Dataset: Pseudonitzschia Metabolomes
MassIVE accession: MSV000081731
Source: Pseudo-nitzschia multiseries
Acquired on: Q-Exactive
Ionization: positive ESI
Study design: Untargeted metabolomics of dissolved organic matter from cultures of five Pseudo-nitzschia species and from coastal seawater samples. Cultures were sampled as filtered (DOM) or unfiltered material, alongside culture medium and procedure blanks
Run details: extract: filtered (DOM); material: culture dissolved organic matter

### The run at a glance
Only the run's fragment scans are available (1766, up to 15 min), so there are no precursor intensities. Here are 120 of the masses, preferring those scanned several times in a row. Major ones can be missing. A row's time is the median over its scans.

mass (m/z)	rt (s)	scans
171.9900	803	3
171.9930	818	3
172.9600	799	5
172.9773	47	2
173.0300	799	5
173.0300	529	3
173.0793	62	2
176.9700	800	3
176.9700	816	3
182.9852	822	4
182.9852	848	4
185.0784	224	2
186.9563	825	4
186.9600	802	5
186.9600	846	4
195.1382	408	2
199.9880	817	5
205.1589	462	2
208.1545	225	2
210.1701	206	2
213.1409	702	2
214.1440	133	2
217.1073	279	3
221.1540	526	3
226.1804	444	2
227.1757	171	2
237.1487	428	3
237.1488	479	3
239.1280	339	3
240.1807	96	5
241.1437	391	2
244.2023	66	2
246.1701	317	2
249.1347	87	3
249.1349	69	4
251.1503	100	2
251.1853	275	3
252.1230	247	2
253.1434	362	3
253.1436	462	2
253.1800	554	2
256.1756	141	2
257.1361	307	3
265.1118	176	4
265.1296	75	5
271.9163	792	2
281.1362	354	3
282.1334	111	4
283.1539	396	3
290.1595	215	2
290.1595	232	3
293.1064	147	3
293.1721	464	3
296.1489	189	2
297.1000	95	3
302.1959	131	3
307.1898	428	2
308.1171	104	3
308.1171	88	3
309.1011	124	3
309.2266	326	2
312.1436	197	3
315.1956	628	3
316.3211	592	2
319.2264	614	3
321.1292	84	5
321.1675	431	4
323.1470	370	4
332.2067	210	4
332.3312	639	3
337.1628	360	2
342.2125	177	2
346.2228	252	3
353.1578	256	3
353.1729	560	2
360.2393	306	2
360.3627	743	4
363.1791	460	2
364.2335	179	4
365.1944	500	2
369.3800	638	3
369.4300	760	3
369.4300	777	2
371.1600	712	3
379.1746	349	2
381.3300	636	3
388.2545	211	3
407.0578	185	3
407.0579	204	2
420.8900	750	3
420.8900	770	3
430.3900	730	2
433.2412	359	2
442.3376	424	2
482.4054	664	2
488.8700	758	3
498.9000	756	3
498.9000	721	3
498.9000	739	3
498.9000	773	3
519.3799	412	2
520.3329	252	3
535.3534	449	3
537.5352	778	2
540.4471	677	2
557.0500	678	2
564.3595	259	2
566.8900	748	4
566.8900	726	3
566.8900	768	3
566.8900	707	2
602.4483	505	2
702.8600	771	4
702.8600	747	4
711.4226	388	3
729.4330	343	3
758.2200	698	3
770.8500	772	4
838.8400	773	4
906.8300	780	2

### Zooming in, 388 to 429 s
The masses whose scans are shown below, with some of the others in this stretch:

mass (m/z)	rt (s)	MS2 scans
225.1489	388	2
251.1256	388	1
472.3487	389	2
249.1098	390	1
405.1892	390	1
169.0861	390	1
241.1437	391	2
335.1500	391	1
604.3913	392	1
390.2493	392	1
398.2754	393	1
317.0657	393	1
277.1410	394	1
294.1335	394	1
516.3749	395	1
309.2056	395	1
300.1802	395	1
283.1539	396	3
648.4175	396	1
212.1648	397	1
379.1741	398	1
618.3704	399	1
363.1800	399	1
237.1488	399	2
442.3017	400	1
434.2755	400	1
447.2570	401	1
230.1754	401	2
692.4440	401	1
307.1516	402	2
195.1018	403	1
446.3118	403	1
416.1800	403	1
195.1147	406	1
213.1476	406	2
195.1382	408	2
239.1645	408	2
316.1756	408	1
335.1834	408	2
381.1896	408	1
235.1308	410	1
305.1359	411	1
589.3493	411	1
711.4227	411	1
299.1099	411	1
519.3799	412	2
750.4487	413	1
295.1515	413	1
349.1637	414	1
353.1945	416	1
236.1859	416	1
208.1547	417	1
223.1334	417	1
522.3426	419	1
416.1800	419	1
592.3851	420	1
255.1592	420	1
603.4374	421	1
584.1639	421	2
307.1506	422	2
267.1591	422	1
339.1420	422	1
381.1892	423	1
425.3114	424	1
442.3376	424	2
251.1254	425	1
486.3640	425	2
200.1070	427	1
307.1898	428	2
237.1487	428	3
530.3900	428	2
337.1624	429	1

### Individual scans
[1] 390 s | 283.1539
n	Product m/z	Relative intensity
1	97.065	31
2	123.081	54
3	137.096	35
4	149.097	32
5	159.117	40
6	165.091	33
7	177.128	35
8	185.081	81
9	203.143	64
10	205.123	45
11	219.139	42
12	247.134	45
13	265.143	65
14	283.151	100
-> Precursor loses H2O to 265.143, 2 H2O to 247.134, CH2O2 + H2O to 219.139, C6H10O4 to 137.096. Fragments with one fitting formula: 159.117 C12H15+, 149.097 C10H13O+, 137.096 C9H13O+, 123.081 C8H11O+, 97.065 C6H9O+.

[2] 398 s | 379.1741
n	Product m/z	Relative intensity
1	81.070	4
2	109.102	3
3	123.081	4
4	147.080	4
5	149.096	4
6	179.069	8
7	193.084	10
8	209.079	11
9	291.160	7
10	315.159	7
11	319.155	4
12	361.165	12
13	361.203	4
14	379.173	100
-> Precursor loses H2O to 361.165, CH2O2 + H2O to 315.159. Fragments with one fitting formula: 149.096 C10H13O+, 123.081 C8H11O+, 109.102 C8H13+, 81.070 C6H9+.

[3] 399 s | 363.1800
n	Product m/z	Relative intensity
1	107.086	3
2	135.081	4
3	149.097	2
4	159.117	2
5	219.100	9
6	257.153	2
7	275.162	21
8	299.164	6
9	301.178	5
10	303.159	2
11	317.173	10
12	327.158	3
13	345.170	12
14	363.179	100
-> Ion formula C20H27O6+; adduct and structure open. A better scan would help confirm this.

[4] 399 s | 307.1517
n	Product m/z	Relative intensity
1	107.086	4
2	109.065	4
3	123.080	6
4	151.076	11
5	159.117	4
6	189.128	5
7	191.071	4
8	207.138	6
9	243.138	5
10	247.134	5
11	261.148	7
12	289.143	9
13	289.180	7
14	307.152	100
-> C15H24NaO5+; most likely C15H24O5 as [M+Na]+. No structure assigned. A better scan would help confirm this.
Peaks:
m/z 107.086 C8H11+
m/z 109.065 C7H9O+ (C8H15NaO4 lost)
m/z 123.080 C8H11O+ (C7H13NaO4 lost)
m/z 151.076 C9H11O2+ (C6H13NaO3 lost)
m/z 159.117 C12H15+
m/z 189.128 C13H17O+
m/z 207.138 C13H19O2+ (C2H5NaO3 lost)
m/z 247.134 C15H19O3+
m/z 307.152 precursor

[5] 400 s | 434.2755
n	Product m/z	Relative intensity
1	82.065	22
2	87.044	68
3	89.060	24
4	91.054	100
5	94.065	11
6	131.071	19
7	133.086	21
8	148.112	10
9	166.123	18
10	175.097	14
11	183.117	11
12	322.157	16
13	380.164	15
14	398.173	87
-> Ion formula C21H40NO8+; adduct and structure open. Class: Benzene and substituted derivatives. A better scan would help confirm this.
Peaks:
m/z 87.044 C4H7O2+
m/z 89.060 C4H9O2+
m/z 91.054 C7H7+
m/z 131.071 C6H11O3+
m/z 133.086 C6H13O3+
m/z 166.123 C10H16NO+
m/z 175.097 C8H15O4+
m/z 183.117 C14H15+

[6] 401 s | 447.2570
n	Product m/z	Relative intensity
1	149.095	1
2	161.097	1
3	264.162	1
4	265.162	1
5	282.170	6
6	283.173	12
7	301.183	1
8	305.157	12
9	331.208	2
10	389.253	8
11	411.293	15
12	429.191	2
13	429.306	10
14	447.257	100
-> Ion formula C20H40NaO9+; adduct and structure open. Another ion of the same compound would help confirm this.

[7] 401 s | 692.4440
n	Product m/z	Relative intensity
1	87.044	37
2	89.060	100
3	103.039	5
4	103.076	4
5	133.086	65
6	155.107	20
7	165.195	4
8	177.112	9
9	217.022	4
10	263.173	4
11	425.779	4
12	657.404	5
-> C31H66NO15+; most likely C31H62O15 as [M+NH4]+. No structure assigned.
Peaks:
m/z 87.044 C4H7O2+
m/z 89.060 C4H9O2+
m/z 103.039 C4H7O3+
m/z 103.076 C5H11O2+
m/z 133.086 C6H13O3+
m/z 155.107 C9H15O2+
m/z 177.112 C8H17O4+
Possible structures for C31H62O15 [M+NH4]+ (probability):
C=CCOCCOCCOCCOCCOCCOCCOCCOCCOCCOCCOCCOCCOCCOCCO (26%)
CC(C)(C)OC(=O)CCOCCOCCOCCOCCOCCOCCOCCOCCOCCOCCOCCOCCO (20%)
COC(=O)CCOCCOCCOCCOCCOCCOCCOCCOCCOCCOCCOCCOCCOC(C)C (5%)
other (49%)

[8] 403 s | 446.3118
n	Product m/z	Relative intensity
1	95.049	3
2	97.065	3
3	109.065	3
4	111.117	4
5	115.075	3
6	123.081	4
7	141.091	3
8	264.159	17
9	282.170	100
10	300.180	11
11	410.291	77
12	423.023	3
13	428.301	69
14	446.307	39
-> Precursor loses H2O to 428.301, 2 H2O to 410.291. Candidate ion formulas, none certain: C23H44NO7+, score 0.89. If right, neutral C23H43NO7, [M+H]+. If C23H44NO7+: assigned ions: 428.301 C23H42NO6+, 410.291 C23H40NO5+, 300.180 C15H26NO5+.

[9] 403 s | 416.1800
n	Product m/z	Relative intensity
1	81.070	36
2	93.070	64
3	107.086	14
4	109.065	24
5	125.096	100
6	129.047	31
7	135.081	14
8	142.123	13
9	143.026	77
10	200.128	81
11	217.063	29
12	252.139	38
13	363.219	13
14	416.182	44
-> Fragments with one fitting formula: 142.123 C8H16NO+, 135.081 C9H11O+, 125.096 C8H13O+, 109.065 C7H9O+, 107.086 C8H11+, 93.070 C7H9+, 81.070 C6H9+.

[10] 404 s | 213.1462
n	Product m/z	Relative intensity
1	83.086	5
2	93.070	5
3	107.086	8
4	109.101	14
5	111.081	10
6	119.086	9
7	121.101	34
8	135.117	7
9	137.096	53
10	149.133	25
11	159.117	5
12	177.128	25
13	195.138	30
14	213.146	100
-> Ion formula probably C10H22NaO3+. Another ion of the same compound would help confirm this.

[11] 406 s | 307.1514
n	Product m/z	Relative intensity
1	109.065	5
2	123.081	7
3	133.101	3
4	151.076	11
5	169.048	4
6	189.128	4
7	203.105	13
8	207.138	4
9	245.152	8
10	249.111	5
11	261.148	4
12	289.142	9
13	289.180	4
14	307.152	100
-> C15H24NaO5+; most likely C15H24O5 as [M+Na]+. No structure assigned. A better scan would help confirm this.
Peaks:
m/z 109.065 C7H9O+ (C8H15NaO4 lost)
m/z 123.081 C8H11O+ (C7H13NaO4 lost)
m/z 133.101 C10H13+ (C5H11NaO5 lost)
m/z 151.076 C9H11O2+ (C6H13NaO3 lost)
m/z 169.048 C6H10NaO4+ (C9H14O lost)
m/z 189.128 C13H17O+
m/z 203.105 C11H16NaO2+ (C4H8O3 lost)
m/z 207.138 C13H19O2+ (C2H5NaO3 lost)
m/z 245.152 C14H22NaO2+ (CH2O3 lost)
m/z 249.111 C12H18NaO4+ (C3H6O lost)
m/z 289.142 C15H22NaO4+ (H2O lost)
m/z 307.152 precursor

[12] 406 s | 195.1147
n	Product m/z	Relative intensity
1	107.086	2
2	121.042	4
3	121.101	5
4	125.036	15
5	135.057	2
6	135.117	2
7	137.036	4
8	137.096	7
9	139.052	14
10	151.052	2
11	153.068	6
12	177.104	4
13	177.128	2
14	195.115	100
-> [M+H]+ of C8H19O3P; a weak lead is Octylphosphonic acid, CCCCCCCCP(=O)(O)O or something close to it. Class: Organic phosphonic acids and derivatives.
Peaks:
m/z 107.086 C8H11+
m/z 125.036 C3H10O3P+ (C5H10 lost)
m/z 137.036 C4H10O3P+ (C4H10 lost)
m/z 139.052 C4H12O3P+ (C4H8 lost)
m/z 151.052 C5H12O3P+ (C3H8 lost)
m/z 153.068 C5H14O3P+ (C3H6 lost)
m/z 195.115 precursor
Possible structures for C8H19O3P [M+H]+ (probability):
Octylphosphonic acid, CCCCCCCCP(=O)(O)O (42%)
other (58%)

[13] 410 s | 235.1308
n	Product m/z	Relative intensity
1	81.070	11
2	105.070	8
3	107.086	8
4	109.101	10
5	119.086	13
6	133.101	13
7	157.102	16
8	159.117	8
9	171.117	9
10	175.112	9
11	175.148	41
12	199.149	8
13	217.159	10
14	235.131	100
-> Ion formula probably C12H20NaO3+.
Peaks:
m/z 81.070 C6H9+ (C6H11NaO3 lost)
m/z 105.070 C8H9+
m/z 107.086 C8H11+ (C4H9NaO3 lost)
m/z 109.101 C8H13+ (C4H7NaO3 lost)
m/z 119.086 C9H11+
m/z 133.101 C10H13+
m/z 157.102 C12H13+
m/z 159.117 C12H15+
m/z 175.112 C12H15O+
m/z 235.131 precursor

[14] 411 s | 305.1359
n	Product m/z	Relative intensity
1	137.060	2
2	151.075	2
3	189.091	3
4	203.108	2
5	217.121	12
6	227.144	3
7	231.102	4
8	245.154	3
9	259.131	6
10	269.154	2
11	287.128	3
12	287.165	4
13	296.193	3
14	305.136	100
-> C15H22NaO5+; most likely C15H22O5 as [M+Na]+. No structure assigned.
Peaks:
m/z 137.060 C8H9O2+ (C7H13NaO3 lost)
m/z 151.075 C9H11O2+ (C6H11NaO3 lost)
m/z 189.091 C12H13O2+
m/z 203.108 C13H15O2+
m/z 217.121 C12H18NaO2+ (C3H4O3 lost)
m/z 231.102 C14H15O3+
m/z 259.131 C14H20NaO3+ (CH2O2 lost)
m/z 305.136 precursor
Possible structures for C15H22O5 [M+Na]+ (probability):
artemisinin, CC1CCC2C(C)C(=O)OC3OC4(C)CCC1C32OO4 (19%)
CC(=O)C1CCC(C)C2CCC3(C)OC(OC=O)C12O3 (8%)
CC1CCC2(O)C(C)(O)C(=O)OC23CC(C)(C)C2OC123 (4%)
other (69%)

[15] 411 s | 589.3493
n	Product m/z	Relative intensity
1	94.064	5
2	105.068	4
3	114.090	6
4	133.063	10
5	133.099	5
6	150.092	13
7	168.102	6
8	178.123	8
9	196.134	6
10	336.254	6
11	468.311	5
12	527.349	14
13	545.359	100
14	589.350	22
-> Ion formula probably C32H49N2O8+.
Peaks:
m/z 150.092 C9H12NO+
m/z 168.102 C9H14NO2+
m/z 178.123 C11H16NO+
m/z 196.134 C11H18NO2+
m/z 336.254 C20H34NO3+
m/z 468.311 C29H42NO4+ (C3H7NO4 lost)
m/z 527.349 C31H47N2O5+ (CH2O3 lost)
m/z 545.359 C31H49N2O6+ (CO2 lost)
m/z 589.350 precursor

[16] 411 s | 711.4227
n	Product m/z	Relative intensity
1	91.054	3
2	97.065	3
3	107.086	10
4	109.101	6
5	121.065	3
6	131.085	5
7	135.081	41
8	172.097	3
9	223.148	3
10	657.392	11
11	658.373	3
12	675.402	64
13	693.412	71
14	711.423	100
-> Ion formula probably C40H59N2O9+.
Peaks:
m/z 97.065 C6H9O+
m/z 107.086 C8H11+
m/z 109.101 C8H13+
m/z 131.085 C10H11+
m/z 135.081 C9H11O+
m/z 223.148 C17H19+
m/z 657.392 C40H53N2O6+ (3 H2O lost)
m/z 658.373 C40H52NO7+ (2 H2O + NH3 lost)
m/z 675.402 C40H55N2O7+ (2 H2O lost)
m/z 693.412 C40H57N2O8+ (H2O lost)
m/z 711.423 precursor

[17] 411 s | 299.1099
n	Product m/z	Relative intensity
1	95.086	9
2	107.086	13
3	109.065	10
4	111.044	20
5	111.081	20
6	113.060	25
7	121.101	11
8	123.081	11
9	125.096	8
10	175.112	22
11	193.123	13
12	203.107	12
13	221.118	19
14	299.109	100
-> Ion formula probably C12H20NaO7+. Another ion of the same compound would help confirm this.
Peaks:
m/z 95.086 C7H11+
m/z 107.086 C8H11+ (C4H9NaO7 lost)
m/z 109.065 C7H9O+ (C5H11NaO6 lost)
m/z 111.044 C6H7O2+ (C6H13NaO5 lost)
m/z 111.081 C7H11O+ (C5H9NaO6 lost)
m/z 113.060 C6H9O2+ (C6H11NaO5 lost)
m/z 121.101 C9H13+ (C3H7NaO7 lost)
m/z 123.081 C8H11O+ (C4H9NaO6 lost)
m/z 125.096 C8H13O+ (C4H7NaO6 lost)
m/z 299.109 precursor

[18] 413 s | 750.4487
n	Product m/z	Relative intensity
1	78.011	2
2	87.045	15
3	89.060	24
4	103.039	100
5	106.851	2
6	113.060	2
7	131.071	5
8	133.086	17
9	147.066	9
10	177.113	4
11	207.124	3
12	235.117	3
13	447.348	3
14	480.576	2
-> Fragments with one fitting formula: 147.066 C6H11O4+, 133.086 C6H13O3+, 103.039 C4H7O3+, 89.060 C4H9O2+, 87.045 C4H7O2+. Often a marker: 133.086 (polyethylene glycol unit), 89.060 (polyethylene glycol unit); isomers are possible.

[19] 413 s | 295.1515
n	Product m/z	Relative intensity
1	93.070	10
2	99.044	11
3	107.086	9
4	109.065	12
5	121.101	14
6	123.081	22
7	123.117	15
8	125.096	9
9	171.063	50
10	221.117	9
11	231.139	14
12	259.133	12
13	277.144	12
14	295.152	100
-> Ion formula probably C14H24NaO5+. Another ion of the same compound would help confirm this.
Peaks:
m/z 93.070 C7H9+
m/z 99.044 C5H7O2+ (C9H17NaO3 lost)
m/z 107.086 C8H11+ (C6H13NaO5 lost)
m/z 109.065 C7H9O+ (C7H15NaO4 lost)
m/z 121.101 C9H13+ (C5H11NaO5 lost)
m/z 123.081 C8H11O+ (C6H13NaO4 lost)
m/z 123.117 C9H15+ (C5H9NaO5 lost)
m/z 125.096 C8H13O+ (C6H11NaO4 lost)
m/z 171.063 C6H12NaO4+ (C8H12O lost)
m/z 221.117 C13H17O3+
m/z 295.152 precursor

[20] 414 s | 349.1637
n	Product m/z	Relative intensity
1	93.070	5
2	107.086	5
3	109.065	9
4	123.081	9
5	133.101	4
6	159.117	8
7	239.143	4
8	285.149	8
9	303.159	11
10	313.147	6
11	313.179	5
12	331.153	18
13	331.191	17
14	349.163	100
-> Precursor loses H2O to 331.153, CH2O2 to 303.159. Fragments with one fitting formula: 159.117 C12H15+, 133.101 C10H13+, 123.081 C8H11O+, 109.065 C7H9O+, 107.086 C8H11+, 93.070 C7H9+.

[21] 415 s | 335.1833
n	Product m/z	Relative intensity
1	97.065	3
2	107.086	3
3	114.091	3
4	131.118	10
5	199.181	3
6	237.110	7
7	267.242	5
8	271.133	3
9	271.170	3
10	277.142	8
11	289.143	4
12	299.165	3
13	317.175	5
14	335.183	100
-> Fragments with one fitting formula: 131.118 C6H15N2O+, 114.091 C6H12NO+, 107.086 C8H11+, 97.065 C6H9O+. Candidate ion formulas, none certain: C15H23N6O3+, score 0.13.

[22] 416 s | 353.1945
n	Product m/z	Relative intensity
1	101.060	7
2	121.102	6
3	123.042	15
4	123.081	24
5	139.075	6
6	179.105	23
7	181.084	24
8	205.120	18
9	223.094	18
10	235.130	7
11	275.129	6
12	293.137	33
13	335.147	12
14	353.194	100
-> Ion formula probably C17H30NaO6+. Another ion of the same compound would help confirm this.
Peaks:
m/z 101.060 C5H9O2+
m/z 121.102 C9H13+
m/z 123.042 C5H8NaO2+
m/z 123.081 C8H11O+
m/z 139.075 C8H11O2+
m/z 179.105 C9H16NaO2+ (C8H14O4 lost)
m/z 181.084 C8H14NaO3+ (C9H16O3 lost)
m/z 205.120 C11H18NaO2+ (C6H12O4 lost)
m/z 223.094 C10H16NaO4+ (C7H14O2 lost)
m/z 235.130 C12H20NaO3+ (C5H10O3 lost)
m/z 293.137 C14H22NaO5+ (C3H8O lost)
m/z 353.194 precursor

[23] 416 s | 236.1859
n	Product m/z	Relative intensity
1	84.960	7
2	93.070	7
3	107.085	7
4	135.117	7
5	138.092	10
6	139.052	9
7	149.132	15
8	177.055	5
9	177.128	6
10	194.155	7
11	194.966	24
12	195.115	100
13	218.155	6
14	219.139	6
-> Not annotated.

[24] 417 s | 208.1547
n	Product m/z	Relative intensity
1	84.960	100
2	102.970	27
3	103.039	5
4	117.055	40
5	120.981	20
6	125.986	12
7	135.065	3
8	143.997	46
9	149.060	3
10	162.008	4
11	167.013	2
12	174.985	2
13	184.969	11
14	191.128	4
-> C9H22NO4+; most likely C9H18O4 as [M+NH4]+. No structure assigned. Some main peaks are unassigned, so the spectrum may be mixed.

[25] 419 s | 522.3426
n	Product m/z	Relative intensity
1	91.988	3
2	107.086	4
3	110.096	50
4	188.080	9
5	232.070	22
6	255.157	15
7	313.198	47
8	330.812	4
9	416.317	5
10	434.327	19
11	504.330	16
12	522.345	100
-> Ion formula C29H48NO7+; adduct and structure open. A better scan would help confirm this.

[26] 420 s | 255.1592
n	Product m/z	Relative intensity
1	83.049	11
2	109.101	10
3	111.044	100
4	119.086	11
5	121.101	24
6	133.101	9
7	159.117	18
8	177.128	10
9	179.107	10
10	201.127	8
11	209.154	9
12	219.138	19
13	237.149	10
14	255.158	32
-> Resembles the [M+H]+ spectrum of 7-methylidene-10-oxo-4-propan-2-ylundec-5-enoic acid (C=C(C=CC(CCC(=O)O)C(C)C)CCC(C)=O, m/z 253.1798); the precursor differs by +O -CH2. Formula C14H22O4, [M+H]+. Treat the relationship as a lead only.
Peaks:
m/z 83.049 C5H7O+ (C9H16O3 lost)
m/z 109.101 C8H13+ (C6H10O4 lost)
m/z 111.044 C6H7O2+ (C8H16O2 lost)
m/z 119.086 C9H11+ (C5H12O4 lost)
m/z 121.101 C9H13+ (C5H10O4 lost)
m/z 133.101 C10H13+ (C4H10O4 lost)
m/z 159.117 C12H15+
m/z 177.128 C12H17O+ (C2H6O3 lost)
m/z 179.107 C11H15O2+ (C3H8O2 lost)
m/z 201.127 C14H17O+ (3 H2O lost)
m/z 219.138 C14H19O2+ (2 H2O lost)
m/z 237.149 C14H21O3+ (H2O lost)
m/z 255.158 precursor

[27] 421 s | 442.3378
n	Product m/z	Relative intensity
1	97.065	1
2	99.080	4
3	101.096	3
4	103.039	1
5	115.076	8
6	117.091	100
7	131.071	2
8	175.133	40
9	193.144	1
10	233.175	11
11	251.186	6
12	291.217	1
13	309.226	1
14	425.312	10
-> [M+NH4]+ of C21H44O8, probably PPG (7), CC(O)COC(C)COC(C)COC(C)COC(C)COC(C)COC(C)CO. Class: Organooxygen compounds.
Peaks:
m/z 115.076 C6H11O2+
m/z 117.091 C6H13O2+
m/z 175.133 C9H19O3+
m/z 233.175 C12H25O4+
m/z 251.186 C12H27O5+ (C9H21NO3 lost)
m/z 425.312 C21H45O8+ (NH3 lost)
Possible structures for C21H44O8 [M+NH4]+ (probability):
PPG (7), CC(O)COC(C)COC(C)COC(C)COC(C)COC(C)COC(C)CO (76%)
CC(O)COCC(C)OCC(C)OCC(C)OCC(C)OCC(C)OCC(C)O (4%)
other (20%)

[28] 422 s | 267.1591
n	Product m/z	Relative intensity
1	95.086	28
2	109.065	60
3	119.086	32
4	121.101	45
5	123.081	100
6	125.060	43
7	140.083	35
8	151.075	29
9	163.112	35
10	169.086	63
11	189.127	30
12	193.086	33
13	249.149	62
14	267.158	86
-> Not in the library, but it fragments like 1,7,7-Trimethyl-1,2,3,3a,5a,6,7,8-Octahydrocyclopenta[c]pentalene-4-Carboxylic Acid (CC1CCC2C(C(=O)O)=CC3CC(C)(C)CC132) offset by +31.9898 = +O2. So [M+H]+ of C15H22O4. Treat the relationship as a lead only.
Peaks:
m/z 95.086 C7H11+ (C8H12O4 lost)
m/z 119.086 C9H11+ (C6H12O4 lost)
m/z 121.101 C9H13+ (C6H10O4 lost)
m/z 123.081 C8H11O+ (C7H12O3 lost)
m/z 125.060 C7H9O2+ (C8H14O2 lost)
m/z 151.075 C9H11O2+ (C6H12O2 lost)
m/z 163.112 C11H15O+ (C4H8O3 lost)
m/z 169.086 C9H13O3+ (C6H10O lost)
m/z 189.127 C13H17O+ (C2H6O3 lost)
m/z 193.086 C11H13O3+ (C4H10O lost)
m/z 249.149 C15H21O3+ (H2O lost)
m/z 267.158 precursor

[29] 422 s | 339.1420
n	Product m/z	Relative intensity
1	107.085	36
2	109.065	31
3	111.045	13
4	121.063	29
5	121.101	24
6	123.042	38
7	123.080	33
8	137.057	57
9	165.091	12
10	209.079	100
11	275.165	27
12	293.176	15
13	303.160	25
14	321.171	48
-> Ion formula probably C15H24NaO7+.
Peaks:
m/z 107.085 C8H11+
m/z 109.065 C7H9O+
m/z 111.045 C6H7O2+
m/z 121.063 C6H10NaO+
m/z 121.101 C9H13+
m/z 123.042 C5H8NaO2+
m/z 123.080 C8H11O+
m/z 137.057 C6H10NaO2+
m/z 165.091 C10H13O2+ (C5H11NaO5 lost)
m/z 209.079 C9H14NaO4+ (C6H10O3 lost)

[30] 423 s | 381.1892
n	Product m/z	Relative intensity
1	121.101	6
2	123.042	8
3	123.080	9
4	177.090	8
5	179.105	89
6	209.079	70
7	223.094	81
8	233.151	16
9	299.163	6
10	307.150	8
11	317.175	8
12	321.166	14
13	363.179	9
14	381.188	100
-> Fragments with one fitting formula: 123.080 C8H11O+, 121.101 C9H13+. Candidate ion formulas, none certain: C18H30NaO7+, score 0.14.

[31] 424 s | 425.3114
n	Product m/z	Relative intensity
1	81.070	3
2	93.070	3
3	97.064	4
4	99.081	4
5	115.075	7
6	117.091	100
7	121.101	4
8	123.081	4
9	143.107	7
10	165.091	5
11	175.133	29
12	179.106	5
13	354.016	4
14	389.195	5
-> Elutes with scan 27, and the two masses fit one molecule, C21H44O8, as [M+NH4]+ there and [M+H]+ here. [M+H]+ of C21H44O8; best candidate, uncertain: PPG (7), CC(O)COC(C)COC(C)COC(C)COC(C)COC(C)COC(C)CO. Class: Organooxygen compounds.
Peaks:
m/z 97.064 C6H9O+
m/z 115.075 C6H11O2+
m/z 117.091 C6H13O2+
m/z 121.101 C9H13+
m/z 143.107 C8H15O2+
m/z 165.091 C10H13O2+
m/z 175.133 C9H19O3+
m/z 179.106 C11H15O2+
Possible structures for C21H44O8 [M+H]+ (probability):
PPG (7), CC(O)COC(C)COC(C)COC(C)COC(C)COC(C)COC(C)CO (65%)
CC(O)COCC(C)OCC(C)OCC(C)OCC(C)OCC(C)OCC(C)O (7%)
OCCCOCCCOCCCOCCCOCCCOCCCOCCCO (6%)
other (22%)

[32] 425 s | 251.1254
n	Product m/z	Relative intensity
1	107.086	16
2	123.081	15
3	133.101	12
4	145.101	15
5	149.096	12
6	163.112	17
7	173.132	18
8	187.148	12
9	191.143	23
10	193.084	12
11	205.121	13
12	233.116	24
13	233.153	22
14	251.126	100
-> C12H20NaO4+; most likely C12H20O4 as [M+Na]+. No structure assigned.
Peaks:
m/z 107.086 C8H11+ (C4H9NaO4 lost)
m/z 123.081 C8H11O+ (C4H9NaO3 lost)
m/z 133.101 C10H13+
m/z 145.101 C11H13+
m/z 149.096 C10H13O+
m/z 163.112 C11H15O+
m/z 193.084 C9H14NaO3+ (C3H6O lost)
m/z 205.121 C11H18NaO2+ (CH2O2 lost)
m/z 251.126 precursor

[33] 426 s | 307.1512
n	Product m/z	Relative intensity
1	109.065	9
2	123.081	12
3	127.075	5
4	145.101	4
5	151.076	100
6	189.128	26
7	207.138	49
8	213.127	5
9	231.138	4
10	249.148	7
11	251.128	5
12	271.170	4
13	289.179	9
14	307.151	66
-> Ion formula probably C15H24NaO5+.
Peaks:
m/z 109.065 C7H9O+ (C8H15NaO4 lost)
m/z 123.081 C8H11O+ (C7H13NaO4 lost)
m/z 127.075 C7H11O2+ (C8H13NaO3 lost)
m/z 145.101 C11H13+
m/z 151.076 C9H11O2+ (C6H13NaO3 lost)
m/z 189.128 C13H17O+
m/z 207.138 C13H19O2+ (C2H5NaO3 lost)
m/z 213.127 C15H17O+
m/z 231.138 C15H19O2+
m/z 249.148 C15H21O3+
m/z 251.128 C14H19O4+
m/z 307.151 precursor

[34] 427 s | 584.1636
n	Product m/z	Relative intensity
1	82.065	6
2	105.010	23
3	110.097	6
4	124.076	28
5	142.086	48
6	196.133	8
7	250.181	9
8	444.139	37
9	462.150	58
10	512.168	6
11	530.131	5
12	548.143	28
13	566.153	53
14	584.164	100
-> Precursor loses H2O to 566.153, 2 H2O to 548.143. Fragments with one fitting formula: 142.086 C7H12NO2+, 124.076 C7H10NO+, 110.097 C7H12N+, 82.065 C5H8N+.

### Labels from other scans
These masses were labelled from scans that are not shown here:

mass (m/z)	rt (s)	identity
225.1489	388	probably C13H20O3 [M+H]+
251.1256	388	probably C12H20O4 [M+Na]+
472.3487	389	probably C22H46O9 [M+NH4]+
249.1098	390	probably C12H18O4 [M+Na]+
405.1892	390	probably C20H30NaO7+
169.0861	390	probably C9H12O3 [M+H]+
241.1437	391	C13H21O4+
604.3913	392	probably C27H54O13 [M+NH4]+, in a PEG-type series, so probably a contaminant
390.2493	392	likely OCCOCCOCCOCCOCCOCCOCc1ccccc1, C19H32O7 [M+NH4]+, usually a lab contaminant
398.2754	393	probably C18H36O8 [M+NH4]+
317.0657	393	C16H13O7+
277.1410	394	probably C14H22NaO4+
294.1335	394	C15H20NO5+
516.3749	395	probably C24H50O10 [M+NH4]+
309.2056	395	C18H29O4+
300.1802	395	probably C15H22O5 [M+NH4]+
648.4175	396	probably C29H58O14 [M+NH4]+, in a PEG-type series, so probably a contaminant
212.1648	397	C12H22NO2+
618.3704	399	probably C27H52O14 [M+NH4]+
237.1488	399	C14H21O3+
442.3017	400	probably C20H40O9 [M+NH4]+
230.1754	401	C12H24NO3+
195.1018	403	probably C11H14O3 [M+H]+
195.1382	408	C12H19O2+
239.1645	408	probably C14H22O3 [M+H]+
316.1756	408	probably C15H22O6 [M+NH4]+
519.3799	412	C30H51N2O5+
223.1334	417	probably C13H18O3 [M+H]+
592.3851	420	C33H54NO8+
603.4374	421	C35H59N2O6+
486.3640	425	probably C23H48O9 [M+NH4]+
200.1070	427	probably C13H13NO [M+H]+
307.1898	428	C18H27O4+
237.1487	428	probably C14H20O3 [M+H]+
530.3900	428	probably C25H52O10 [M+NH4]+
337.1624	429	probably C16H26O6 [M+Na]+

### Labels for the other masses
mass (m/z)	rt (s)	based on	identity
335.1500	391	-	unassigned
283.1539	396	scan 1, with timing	probably [M+H]+ of the molecule that gives 300.1802 (C15H22O5)
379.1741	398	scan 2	unassigned
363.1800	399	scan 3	probably C20H27O6+
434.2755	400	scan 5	probably C21H40NO8+
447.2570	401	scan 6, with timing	probably [M+Na]+ of the molecule that gives 442.3017 (C20H40O9)
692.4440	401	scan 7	probably C31H62O15 [M+NH4]+, in a PEG-type series, so probably a contaminant
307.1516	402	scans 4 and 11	probably C15H24O5 [M+Na]+
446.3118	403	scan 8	unassigned
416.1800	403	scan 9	unassigned
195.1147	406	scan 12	tentatively Octylphosphonic acid or an isomer, C8H19O3P [M+H]+, usually a lab contaminant
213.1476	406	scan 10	tentatively C10H22NaO3+
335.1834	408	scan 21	unassigned
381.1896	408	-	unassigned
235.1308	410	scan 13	tentatively C12H20NaO3+
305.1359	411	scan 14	probably C15H22O5 [M+Na]+
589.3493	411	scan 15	tentatively C32H49N2O8+
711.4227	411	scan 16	tentatively C40H59N2O9+
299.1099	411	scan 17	tentatively C12H20NaO7+
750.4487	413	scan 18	unassigned
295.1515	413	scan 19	tentatively C14H24NaO5+
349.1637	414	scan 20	unassigned
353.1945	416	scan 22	tentatively C17H30NaO6+
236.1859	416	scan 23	unassigned
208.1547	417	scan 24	probably C9H18O4 [M+NH4]+ (the spectrum may be mixed)
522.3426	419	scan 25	probably C29H48NO7+
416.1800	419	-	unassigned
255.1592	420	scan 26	probably C14H22O4 [M+H]+
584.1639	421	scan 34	unassigned
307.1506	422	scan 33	tentatively C15H24NaO5+
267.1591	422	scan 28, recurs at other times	probably C15H22O4 [M+H]+ (perhaps background, or a peak's tail)
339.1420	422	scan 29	tentatively C15H24NaO7+
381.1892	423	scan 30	unassigned
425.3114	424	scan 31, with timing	probably [M+H]+ of the molecule that gives 442.3376 (likely PPG (7)), usually a lab contaminant
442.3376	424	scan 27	likely PPG (7), C21H44O8 [M+NH4]+, usually a lab contaminant
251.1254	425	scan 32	probably C12H20O4 [M+Na]+

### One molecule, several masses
- At 395 s, 2 masses probably come from one molecule, C15H22O5: 300.1802 [M+NH4]+ and 283.1539 [M+H]+.
- At 400 s, 2 masses probably come from one molecule, C20H40O9: 442.3017 [M+NH4]+ and 447.2570 [M+Na]+.
- At 424 s, 2 masses probably come from one molecule, likely PPG (7) (C21H44O8), usually a lab contaminant: 442.3376 [M+NH4]+ and 425.3114 [M+H]+.